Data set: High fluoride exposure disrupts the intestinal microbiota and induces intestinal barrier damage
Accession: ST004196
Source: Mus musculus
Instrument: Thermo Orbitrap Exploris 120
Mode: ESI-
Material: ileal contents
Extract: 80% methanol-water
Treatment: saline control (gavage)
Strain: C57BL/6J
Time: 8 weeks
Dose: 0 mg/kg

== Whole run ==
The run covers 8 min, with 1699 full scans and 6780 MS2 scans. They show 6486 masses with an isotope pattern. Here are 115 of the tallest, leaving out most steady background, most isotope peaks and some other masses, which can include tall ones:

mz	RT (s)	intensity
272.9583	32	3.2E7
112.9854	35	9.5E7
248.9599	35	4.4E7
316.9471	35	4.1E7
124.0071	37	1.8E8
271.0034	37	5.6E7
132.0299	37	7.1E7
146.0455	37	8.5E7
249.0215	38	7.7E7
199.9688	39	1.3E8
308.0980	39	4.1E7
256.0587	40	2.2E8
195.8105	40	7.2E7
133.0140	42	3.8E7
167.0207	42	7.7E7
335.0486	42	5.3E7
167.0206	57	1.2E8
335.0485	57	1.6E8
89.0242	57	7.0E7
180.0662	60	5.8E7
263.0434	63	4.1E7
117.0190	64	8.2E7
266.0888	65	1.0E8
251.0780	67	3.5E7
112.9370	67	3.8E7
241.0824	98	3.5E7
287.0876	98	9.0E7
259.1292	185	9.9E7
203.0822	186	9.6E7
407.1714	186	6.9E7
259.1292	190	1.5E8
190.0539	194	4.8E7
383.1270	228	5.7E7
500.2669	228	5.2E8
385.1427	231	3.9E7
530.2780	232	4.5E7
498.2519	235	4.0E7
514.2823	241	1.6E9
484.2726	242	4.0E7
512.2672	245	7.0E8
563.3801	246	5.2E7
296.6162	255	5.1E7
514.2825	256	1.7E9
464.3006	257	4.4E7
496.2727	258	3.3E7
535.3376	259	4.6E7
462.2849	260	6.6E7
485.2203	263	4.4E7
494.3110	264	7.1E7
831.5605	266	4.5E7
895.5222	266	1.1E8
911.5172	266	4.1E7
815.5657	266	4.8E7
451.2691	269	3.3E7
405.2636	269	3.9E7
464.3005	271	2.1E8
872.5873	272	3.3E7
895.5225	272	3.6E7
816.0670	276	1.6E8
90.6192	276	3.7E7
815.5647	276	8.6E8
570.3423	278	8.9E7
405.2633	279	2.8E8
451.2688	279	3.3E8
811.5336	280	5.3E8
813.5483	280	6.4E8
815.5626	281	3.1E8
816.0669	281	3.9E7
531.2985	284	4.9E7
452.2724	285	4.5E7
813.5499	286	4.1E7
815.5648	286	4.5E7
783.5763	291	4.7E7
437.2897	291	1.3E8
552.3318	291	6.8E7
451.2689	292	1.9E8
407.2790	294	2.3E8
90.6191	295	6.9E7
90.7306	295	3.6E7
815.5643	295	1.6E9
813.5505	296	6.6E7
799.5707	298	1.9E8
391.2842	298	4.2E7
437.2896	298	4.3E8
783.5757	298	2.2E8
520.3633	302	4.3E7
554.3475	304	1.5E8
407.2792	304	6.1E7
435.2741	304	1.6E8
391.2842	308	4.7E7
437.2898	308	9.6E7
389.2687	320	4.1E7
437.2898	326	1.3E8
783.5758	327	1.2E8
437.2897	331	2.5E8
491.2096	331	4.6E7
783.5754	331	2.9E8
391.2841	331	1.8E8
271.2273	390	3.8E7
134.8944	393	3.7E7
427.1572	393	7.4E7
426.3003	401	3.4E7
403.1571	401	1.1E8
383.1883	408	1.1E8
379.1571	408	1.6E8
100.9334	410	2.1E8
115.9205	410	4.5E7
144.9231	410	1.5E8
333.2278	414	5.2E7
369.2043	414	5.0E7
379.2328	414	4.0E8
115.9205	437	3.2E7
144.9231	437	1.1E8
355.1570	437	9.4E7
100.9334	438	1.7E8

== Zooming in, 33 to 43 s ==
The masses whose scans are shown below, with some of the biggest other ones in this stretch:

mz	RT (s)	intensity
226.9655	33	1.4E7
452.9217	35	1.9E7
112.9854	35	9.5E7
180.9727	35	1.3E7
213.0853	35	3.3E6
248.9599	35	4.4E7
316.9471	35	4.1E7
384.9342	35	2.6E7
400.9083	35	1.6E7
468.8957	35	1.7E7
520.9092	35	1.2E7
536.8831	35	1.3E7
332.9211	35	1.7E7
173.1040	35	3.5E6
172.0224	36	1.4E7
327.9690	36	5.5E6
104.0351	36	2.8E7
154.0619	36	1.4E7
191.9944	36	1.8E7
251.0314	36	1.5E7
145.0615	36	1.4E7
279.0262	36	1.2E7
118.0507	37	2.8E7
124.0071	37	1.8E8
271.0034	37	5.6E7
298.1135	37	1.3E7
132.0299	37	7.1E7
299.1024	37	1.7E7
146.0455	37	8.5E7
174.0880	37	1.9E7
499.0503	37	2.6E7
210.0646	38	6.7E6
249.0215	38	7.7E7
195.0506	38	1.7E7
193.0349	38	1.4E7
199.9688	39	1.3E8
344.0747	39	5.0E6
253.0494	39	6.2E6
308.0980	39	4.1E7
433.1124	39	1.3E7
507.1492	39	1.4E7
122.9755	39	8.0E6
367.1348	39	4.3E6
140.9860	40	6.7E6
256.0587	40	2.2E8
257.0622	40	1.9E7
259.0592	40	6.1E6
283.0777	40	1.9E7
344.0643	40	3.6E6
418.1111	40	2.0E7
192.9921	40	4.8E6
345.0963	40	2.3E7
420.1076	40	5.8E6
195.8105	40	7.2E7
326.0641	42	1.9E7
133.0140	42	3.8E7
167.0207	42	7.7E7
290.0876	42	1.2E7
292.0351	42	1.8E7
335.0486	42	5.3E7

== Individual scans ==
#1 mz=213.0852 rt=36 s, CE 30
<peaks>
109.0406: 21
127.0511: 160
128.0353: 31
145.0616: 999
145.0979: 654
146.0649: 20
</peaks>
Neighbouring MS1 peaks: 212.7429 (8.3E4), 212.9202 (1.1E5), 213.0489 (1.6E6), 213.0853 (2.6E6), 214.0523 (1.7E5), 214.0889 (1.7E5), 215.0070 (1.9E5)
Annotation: No confident formula. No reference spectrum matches.

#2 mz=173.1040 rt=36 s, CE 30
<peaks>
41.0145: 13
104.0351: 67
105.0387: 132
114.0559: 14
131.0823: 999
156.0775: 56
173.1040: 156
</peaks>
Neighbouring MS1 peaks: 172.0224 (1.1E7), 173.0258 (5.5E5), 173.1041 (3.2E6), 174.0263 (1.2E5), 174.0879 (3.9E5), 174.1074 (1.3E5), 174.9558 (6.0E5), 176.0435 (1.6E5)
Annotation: Ion formula C6H13N4O2-; adduct and structure open. Confidence 1.00. Class: Carboxylic acids and derivatives.
Peak assignments: m/z 173.1040 C6H13N4O2- (precursor); m/z 156.0775 C6H10N3O2- (NH3 lost); m/z 131.0823 C5H11N2O2- (CH2N2 lost)

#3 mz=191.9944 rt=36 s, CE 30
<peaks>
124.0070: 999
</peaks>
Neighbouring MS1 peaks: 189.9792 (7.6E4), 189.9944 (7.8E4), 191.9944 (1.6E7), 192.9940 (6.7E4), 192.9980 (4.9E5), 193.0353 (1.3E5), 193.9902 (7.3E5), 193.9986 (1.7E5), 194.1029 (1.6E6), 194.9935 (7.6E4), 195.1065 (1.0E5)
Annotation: C2H7NO3S, seen as [M-H+HCOONa]-; assigned to Taurine, NCCS(=O)(=O)O. Confidence 0.90. Class: Organic sulfonic acids and derivatives. This ion alone may not settle the call.
Peak assignments: m/z 124.0070 C2H6NO3S- taurine

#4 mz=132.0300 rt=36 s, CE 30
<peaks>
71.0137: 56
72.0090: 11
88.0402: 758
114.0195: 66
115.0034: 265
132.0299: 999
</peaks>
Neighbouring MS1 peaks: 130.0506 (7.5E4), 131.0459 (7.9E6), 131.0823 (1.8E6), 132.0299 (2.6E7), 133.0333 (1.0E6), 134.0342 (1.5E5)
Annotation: Ion formula C4H6NO4-; adduct and structure open. Confidence 1.00. Class: Carboxylic acids and derivatives.
Peak assignments: m/z 132.0299 C4H6NO4- (precursor); m/z 115.0034 C4H3O4- (NH3 lost); m/z 114.0195 C4H4NO3- (H2O lost); m/z 88.0402 C3H6NO2- (CO2 lost); m/z 71.0137 C3H3O2- (CH3NO2 lost)

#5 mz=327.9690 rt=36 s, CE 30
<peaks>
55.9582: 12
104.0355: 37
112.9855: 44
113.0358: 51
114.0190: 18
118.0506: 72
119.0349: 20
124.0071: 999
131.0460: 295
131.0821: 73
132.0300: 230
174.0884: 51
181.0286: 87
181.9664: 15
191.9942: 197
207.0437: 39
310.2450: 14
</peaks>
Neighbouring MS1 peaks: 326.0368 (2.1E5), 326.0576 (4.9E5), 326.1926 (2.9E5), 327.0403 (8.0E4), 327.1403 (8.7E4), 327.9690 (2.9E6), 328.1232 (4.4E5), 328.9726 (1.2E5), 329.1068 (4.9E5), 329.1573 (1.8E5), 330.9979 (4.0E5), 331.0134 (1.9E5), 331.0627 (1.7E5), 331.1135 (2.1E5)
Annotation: No confident formula. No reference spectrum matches.

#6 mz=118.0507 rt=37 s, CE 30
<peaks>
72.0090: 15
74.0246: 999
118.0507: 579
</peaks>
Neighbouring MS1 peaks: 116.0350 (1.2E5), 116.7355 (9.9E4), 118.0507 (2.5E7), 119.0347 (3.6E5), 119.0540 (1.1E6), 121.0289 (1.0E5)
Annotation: C4H9NO3, seen as [M-H]-; assigned to threonine, CC(O)C(N)C(=O)O. Confidence 0.91. Class: Carboxylic acids and derivatives.
Peak assignments: m/z 118.0507 C4H8NO3- (precursor); m/z 74.0246 C2H4NO2- glycinate
Chance of each structure for C4H9NO3 [M-H]-: threonine, CC(O)C(N)C(=O)O: 0.91; none of these: 0.09

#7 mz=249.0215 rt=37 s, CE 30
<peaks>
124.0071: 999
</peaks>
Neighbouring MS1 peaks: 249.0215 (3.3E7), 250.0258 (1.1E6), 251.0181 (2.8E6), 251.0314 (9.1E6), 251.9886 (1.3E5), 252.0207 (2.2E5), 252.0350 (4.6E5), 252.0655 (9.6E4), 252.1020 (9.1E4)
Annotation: Elutes with scan 3, and together they fit one molecule, C2H7NO3S, as [M-H+HCOONa]- there and [2M-H]- here. So this ion is probably C4H13N2O6S2-.
Peak assignments: m/z 124.0071 C2H6NO3S-

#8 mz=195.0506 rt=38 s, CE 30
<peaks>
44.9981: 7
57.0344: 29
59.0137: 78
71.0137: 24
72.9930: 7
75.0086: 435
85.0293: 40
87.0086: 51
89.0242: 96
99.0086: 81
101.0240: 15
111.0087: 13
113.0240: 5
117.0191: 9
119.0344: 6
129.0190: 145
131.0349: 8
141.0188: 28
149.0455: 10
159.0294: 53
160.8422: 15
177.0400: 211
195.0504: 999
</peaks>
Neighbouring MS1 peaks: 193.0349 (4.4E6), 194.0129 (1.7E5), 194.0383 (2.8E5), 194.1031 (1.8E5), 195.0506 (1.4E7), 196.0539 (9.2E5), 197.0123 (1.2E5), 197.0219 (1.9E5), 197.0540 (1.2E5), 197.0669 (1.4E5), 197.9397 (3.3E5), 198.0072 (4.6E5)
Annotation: Level 3: C6H12O7 | [M-H]- | Gluconic acid or isomer | O=C(O)C(O)C(O)C(O)C(O)CO.
Peak assignments: m/z 195.0504 C6H11O7- (precursor); m/z 177.0400 C6H9O6- (H2O lost); m/z 159.0294 C6H7O5- (2 H2O lost); m/z 129.0190 C5H5O4-; m/z 99.0086 C4H3O3-; m/z 89.0242 C3H5O3-; m/z 87.0086 C3H3O3-; m/z 85.0293 C4H5O2-; m/z 75.0086 C2H3O3-; m/z 71.0137 C3H3O2-; m/z 59.0137 C2H3O2-; m/z 57.0344 C3H5O-

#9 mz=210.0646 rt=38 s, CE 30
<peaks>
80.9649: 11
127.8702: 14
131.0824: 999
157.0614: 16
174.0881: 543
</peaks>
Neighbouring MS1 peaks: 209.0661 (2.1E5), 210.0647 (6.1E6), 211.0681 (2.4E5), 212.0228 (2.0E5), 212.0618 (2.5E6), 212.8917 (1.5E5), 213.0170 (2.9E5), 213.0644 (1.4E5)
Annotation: C6H13N3O3, seen as [M+Cl]-; assigned to Citrulline, NC(=O)NCCCC(N)C(=O)O. Confidence 0.94. Class: Carboxylic acids and derivatives.
Peak assignments: m/z 174.0881 C6H12N3O3- (HCl lost); m/z 131.0824 C5H11N2O2- (piece *NCCCC(N)C(=O)O)
Chance of each structure for C6H13N3O3 [M+Cl]-: Citrulline, NC(=O)NCCCC(N)C(=O)O: 0.94; none of these: 0.06

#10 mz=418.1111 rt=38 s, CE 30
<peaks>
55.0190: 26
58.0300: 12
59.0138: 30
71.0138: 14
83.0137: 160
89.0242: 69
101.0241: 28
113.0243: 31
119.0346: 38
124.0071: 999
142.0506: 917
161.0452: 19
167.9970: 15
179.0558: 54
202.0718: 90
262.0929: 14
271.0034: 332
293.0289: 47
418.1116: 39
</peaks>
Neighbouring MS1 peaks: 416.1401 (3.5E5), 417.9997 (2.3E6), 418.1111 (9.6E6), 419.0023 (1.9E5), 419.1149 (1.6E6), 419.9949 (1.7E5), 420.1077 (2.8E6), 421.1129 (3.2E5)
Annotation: No confident formula. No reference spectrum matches.

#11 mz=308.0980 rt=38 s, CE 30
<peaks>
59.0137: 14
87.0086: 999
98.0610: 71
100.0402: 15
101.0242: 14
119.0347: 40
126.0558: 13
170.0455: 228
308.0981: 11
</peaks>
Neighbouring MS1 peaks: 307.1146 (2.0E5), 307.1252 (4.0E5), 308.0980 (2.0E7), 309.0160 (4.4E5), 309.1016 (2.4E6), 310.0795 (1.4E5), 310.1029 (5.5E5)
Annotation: C11H19NO9, seen as [M-H]-. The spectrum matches N-acetylneuraminate, CC(O)=NC1C(O)CC(O)(C(=O)O)OC1C(O)C(O)CO (MSI level 2). Alternative with the same formula: Aceneuramic acid (CC(=O)NC(C(O)CC(=O)C(=O)O)C(O)C(O)C(O)CO). (Organic oxygen compounds > Organooxygen compounds).
Peak assignments: m/z 308.0981 C11H18NO9- (precursor); m/z 170.0455 C7H8NO4-; m/z 126.0558 C6H8NO2-; m/z 119.0347 C4H7O4-; m/z 101.0242 C4H5O3-; m/z 100.0402 C4H6NO2-; m/z 98.0610 C5H8NO-; m/z 87.0086 C3H3O3-; m/z 59.0137 C2H3O2-

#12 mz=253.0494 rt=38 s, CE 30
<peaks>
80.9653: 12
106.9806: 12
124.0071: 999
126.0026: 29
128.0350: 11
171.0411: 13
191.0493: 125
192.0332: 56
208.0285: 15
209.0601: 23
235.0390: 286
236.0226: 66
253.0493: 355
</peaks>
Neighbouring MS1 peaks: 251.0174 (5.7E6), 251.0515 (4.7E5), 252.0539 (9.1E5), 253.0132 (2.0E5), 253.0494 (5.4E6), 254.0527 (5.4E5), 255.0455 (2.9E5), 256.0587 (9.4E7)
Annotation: Likely Glutaurine, NC(CCC(=O)NCCS(=O)(=O)O)C(=O)O (C7H14N2O6S, [M-H]-). Confidence 0.79. Class: Carboxylic acids and derivatives.
Peak assignments: m/z 253.0493 C7H13N2O6S- (precursor); m/z 236.0226 C7H10NO6S- (NH3 lost); m/z 235.0390 C7H11N2O5S- (H2O lost); m/z 192.0332 C6H10NO4S- (CH3NO2 lost); m/z 191.0493 C6H11N2O3S- (CH2O3 lost); m/z 124.0071 C2H6NO3S- taurine
Chance of each structure for C7H14N2O6S [M-H]-: Glutaurine, NC(CCC(=O)NCCS(=O)(=O)O)C(=O)O: 0.79; none of these: 0.21

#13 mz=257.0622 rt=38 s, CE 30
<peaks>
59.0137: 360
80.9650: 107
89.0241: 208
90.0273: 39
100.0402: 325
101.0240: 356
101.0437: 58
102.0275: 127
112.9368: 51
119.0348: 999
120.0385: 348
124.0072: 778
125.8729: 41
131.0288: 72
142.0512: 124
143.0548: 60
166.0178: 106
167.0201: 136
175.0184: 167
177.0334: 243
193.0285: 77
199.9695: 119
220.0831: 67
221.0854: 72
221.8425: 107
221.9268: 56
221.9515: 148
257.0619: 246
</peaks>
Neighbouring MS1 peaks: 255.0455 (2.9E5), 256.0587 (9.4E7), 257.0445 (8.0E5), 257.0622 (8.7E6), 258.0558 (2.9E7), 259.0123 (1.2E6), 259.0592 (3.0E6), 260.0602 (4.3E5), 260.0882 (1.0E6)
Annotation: Ion formula C8H15ClNO6-; adduct and structure open. What was isolated is the M+1 isotope of that ion.

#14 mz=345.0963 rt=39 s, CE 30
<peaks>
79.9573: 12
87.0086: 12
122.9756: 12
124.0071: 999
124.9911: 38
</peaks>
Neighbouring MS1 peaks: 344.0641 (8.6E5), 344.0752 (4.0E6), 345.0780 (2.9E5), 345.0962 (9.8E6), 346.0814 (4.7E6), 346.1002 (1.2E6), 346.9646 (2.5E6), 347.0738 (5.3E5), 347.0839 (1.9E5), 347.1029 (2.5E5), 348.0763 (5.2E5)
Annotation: Ranked ion formulas (unconfirmed): C12H18N4O6P- 0.40. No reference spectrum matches.

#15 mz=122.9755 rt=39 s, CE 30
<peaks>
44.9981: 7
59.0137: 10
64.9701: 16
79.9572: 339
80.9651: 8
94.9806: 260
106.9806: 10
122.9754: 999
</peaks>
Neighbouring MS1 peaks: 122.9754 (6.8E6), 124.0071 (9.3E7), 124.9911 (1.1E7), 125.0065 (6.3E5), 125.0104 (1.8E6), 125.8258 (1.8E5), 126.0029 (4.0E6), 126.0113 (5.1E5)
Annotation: C2H3O4S-; most likely C2H4O4S as [M-H]-. No structure assigned. Confidence 0.99.
Peak assignments: m/z 122.9754 C2H3O4S- (precursor); m/z 94.9806 CH3O3S- (CO lost); m/z 64.9701 HO2S- (C2H2O2 lost)
Chance of each structure for C2H4O4S [M-H]-: Sulfoacetaldehyde, O=CCS(=O)(=O)O: 0.48; oxirane-2-sulfonic acid, O=S(=O)(O)C1CO1: 0.04; none of these: 0.48

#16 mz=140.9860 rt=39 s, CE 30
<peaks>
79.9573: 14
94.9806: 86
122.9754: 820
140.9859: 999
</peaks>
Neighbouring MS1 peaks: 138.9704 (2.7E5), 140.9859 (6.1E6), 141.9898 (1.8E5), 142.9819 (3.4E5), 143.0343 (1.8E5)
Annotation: Ion formula C2H5O5S-; adduct and structure open. Confidence 1.00.
Peak assignments: m/z 140.9859 C2H5O5S- (precursor); m/z 122.9754 C2H3O4S- (H2O lost); m/z 94.9806 CH3O3S- (CH2O2 lost)

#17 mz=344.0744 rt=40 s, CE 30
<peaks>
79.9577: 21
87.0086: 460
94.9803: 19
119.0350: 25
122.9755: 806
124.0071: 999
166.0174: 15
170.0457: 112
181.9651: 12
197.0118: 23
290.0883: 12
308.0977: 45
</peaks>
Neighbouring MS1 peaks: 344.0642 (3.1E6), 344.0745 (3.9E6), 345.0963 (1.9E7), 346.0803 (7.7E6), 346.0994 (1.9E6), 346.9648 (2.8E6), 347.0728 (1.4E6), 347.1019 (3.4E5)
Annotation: Elutes with scan 11, and the two masses fit one molecule, C11H19NO9, as [M-H]- there and [M+Cl]- here. That would make the ion C11H19ClNO9-.

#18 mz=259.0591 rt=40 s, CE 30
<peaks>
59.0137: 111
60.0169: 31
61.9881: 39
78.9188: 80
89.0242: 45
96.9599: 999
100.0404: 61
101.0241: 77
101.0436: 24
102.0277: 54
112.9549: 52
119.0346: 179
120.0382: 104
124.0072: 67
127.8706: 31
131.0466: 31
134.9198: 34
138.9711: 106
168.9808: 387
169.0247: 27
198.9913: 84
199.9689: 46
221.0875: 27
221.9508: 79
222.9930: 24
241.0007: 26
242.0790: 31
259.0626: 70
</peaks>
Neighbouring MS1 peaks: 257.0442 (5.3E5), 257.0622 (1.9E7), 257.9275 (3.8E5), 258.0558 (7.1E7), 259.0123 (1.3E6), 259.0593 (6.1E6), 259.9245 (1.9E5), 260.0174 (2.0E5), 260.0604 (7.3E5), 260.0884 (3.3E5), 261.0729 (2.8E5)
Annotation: No confident formula. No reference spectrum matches.

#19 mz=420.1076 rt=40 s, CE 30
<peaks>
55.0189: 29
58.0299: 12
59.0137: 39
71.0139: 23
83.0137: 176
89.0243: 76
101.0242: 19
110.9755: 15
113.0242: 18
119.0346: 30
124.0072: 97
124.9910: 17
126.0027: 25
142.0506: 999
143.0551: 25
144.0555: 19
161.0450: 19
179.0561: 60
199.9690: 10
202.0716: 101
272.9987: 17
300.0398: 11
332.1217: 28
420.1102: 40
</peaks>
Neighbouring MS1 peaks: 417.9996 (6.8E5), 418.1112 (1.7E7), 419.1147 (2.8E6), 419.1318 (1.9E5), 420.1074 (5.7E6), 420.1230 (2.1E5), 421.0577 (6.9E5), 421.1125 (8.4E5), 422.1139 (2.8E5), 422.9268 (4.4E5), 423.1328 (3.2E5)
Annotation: Ranked ion formulas (unconfirmed): C15H22N3O9S- 0.80. Top candidate: [M-H]- of C15H23N3O9S. If C15H22N3O9S-: assigned product ions: 202.0716 C8H12NO5-, 179.0561 C6H11O6-, 142.0506 C6H8NO3-, 124.0072 C2H6NO3S-, 89.0243 C3H5O3-, 83.0137 C4H3O2-. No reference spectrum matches.

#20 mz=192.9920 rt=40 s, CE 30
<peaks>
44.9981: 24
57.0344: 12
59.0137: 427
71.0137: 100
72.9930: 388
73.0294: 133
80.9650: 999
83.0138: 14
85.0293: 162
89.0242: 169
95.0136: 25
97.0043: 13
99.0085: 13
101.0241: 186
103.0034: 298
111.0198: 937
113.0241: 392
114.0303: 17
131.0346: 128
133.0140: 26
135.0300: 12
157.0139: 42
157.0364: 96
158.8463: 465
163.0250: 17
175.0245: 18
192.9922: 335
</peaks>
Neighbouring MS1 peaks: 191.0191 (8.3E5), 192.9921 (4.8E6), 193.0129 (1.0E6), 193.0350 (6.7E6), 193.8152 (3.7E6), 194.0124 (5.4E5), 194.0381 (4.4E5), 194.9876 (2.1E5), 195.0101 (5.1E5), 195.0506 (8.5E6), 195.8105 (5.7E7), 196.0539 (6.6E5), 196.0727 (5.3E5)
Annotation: C4H5N2O5S-; most likely C4H6N2O5S as [M-H]-. No structure assigned. Confidence 0.99.
Peak assignments: m/z 192.9922 C4H5N2O5S- (precursor); m/z 111.0198 C4H3N2O2- (H2O3S lost); m/z 103.0034 C3H3O4- (CH2N2OS lost); m/z 101.0241 C4H5O3- (N2O2S lost); m/z 89.0242 C3H5O3-; m/z 85.0293 C4H5O2-; m/z 80.9650 HO3S-; m/z 73.0294 C3H5O2-; m/z 72.9930 C2HO3-; m/z 71.0137 C3H3O2-; m/z 59.0137 C2H3O2-

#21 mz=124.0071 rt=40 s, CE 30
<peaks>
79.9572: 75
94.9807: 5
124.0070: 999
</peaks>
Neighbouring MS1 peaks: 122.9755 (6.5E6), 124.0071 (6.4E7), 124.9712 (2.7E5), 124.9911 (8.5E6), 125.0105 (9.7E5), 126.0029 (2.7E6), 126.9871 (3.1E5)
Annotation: Comes out with scan 3, and together they fit one molecule, C2H7NO3S, as [M-H+HCOONa]- there and [M-H]- here. That would make the ion C2H6NO3S-.
Peak assignments: m/z 124.0070 C2H6NO3S- (precursor); m/z 94.9807 CH3O3S- (CH3N lost)
Chance of each structure for C2H7NO3S [M-H]-: Taurine, NCCS(=O)(=O)O: 0.27; none of these: 0.73

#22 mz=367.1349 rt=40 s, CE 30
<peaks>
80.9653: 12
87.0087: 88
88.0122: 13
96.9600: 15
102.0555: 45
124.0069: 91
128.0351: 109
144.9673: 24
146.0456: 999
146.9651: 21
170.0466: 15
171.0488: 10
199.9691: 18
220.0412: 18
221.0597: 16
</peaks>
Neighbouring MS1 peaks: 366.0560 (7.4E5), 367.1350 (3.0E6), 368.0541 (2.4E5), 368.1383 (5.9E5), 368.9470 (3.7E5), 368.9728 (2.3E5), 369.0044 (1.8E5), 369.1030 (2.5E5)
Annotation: No confident formula. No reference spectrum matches.

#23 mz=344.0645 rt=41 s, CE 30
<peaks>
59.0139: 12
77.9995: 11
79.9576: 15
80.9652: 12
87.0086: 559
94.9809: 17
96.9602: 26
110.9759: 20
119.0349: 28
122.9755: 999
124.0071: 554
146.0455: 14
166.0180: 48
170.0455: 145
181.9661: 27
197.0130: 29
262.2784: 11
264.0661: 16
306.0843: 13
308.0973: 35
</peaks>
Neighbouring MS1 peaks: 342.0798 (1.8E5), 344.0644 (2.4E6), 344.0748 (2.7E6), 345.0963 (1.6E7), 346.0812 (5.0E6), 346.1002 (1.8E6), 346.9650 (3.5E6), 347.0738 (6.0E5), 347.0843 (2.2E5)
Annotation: Ranked ion formulas (unconfirmed): C10H18NO10S- 0.10. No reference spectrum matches. The spectrum may be mixed.

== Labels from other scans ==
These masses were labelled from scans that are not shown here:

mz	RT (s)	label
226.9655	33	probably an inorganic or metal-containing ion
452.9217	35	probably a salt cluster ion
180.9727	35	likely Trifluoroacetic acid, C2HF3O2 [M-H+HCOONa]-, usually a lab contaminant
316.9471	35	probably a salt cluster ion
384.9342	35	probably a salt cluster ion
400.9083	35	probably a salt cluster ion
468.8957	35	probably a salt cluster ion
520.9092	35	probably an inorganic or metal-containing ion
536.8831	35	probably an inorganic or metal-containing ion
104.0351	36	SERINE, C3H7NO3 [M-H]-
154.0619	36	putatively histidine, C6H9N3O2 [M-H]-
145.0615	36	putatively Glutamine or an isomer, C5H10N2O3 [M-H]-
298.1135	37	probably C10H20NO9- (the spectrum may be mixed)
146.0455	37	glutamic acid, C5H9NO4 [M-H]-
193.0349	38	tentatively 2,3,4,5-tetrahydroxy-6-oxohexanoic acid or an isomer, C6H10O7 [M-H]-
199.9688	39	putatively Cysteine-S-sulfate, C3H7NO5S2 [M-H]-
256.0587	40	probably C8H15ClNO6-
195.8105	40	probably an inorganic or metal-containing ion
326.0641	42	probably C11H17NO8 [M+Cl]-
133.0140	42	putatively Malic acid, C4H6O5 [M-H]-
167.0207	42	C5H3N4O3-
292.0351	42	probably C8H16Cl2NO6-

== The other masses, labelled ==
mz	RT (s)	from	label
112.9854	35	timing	probably [M-H]- of the molecule that gives 180.9727 (likely Trifluoroacetic acid), usually a lab contaminant
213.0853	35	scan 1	unknown
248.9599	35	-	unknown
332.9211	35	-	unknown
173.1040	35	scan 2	C6H13N4O2-
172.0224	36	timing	probably [M-H+HCOONa]- of the molecule that gives 104.0351 (SERINE)
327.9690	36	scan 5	unknown
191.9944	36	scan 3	likely Taurine, C2H7NO3S [M-H+HCOONa]-
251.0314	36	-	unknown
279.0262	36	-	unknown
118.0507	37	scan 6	threonine, C4H9NO3 [M-H]-
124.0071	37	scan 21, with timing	probably [M-H]- of the molecule that gives 191.9944 (likely Taurine)
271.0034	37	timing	probably [2M+Na-2H]- of the molecule that gives 191.9944 (likely Taurine)
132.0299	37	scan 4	C4H6NO4-
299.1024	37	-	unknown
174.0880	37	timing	probably [M-H]- of the molecule that gives 210.0646 (Citrulline)
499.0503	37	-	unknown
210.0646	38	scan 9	Citrulline, C6H13N3O3 [M+Cl]-
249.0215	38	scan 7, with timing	probably [2M-H]- of the molecule that gives 191.9944 (likely Taurine)
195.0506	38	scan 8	tentatively Gluconic acid or an isomer, C6H12O7 [M-H]-
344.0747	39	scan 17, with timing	probably [M+Cl]- of the molecule that gives 308.0980 (putatively N-acetylneuraminate or an isomer)
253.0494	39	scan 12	likely Glutaurine, C7H14N2O6S [M-H]-
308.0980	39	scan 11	putatively N-acetylneuraminate or an isomer, C11H19NO9 [M-H]-
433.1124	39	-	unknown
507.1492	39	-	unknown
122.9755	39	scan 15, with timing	C2H3O4S-, probably an in-source fragment of the molecule that gives 140.9860 (C2H5O5S-)
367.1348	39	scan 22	unknown
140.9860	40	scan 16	C2H5O5S-
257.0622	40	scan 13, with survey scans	probably an isotope peak of 256.0587
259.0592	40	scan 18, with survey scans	probably an isotope peak of 256.0587
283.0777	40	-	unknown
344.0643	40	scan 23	unknown
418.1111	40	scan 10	unknown
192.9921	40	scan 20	probably C4H6N2O5S [M-H]-
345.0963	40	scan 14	unknown
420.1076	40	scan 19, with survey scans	probably an isotope peak of 418.1111
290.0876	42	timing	probably [M-H]- of the molecule that gives 326.0641 (C11H17NO8)
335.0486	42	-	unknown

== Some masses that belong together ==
- At 35 s, 2 masses probably come from one molecule, likely Trifluoroacetic acid (C2HF3O2), usually a lab contaminant: 180.9727 [M-H+HCOONa]- and 112.9854 [M-H]-.
- At 36 s, 4 masses probably come from one molecule, likely Taurine (C2H7NO3S): 191.9944 [M-H+HCOONa]-, 124.0071 [M-H]-, 249.0215 [2M-H]- and 271.0034 [2M+Na-2H]-.
- At 36 s, 2 masses probably come from one molecule, SERINE (C3H7NO3): 104.0351 [M-H]- and 172.0224 [M-H+HCOONa]-.
- At 38 s, 2 masses probably come from one molecule, Citrulline (C6H13N3O3): 210.0646 [M+Cl]- and 174.0880 [M-H]-.
- At 39 s, 2 masses probably come from one molecule, putatively N-acetylneuraminate or an isomer (C11H19NO9): 308.0980 [M-H]- and 344.0747 [M+Cl]-.
- At 42 s, 2 masses probably come from one molecule, C11H17NO8: 326.0641 [M+Cl]- and 290.0876 [M-H]-.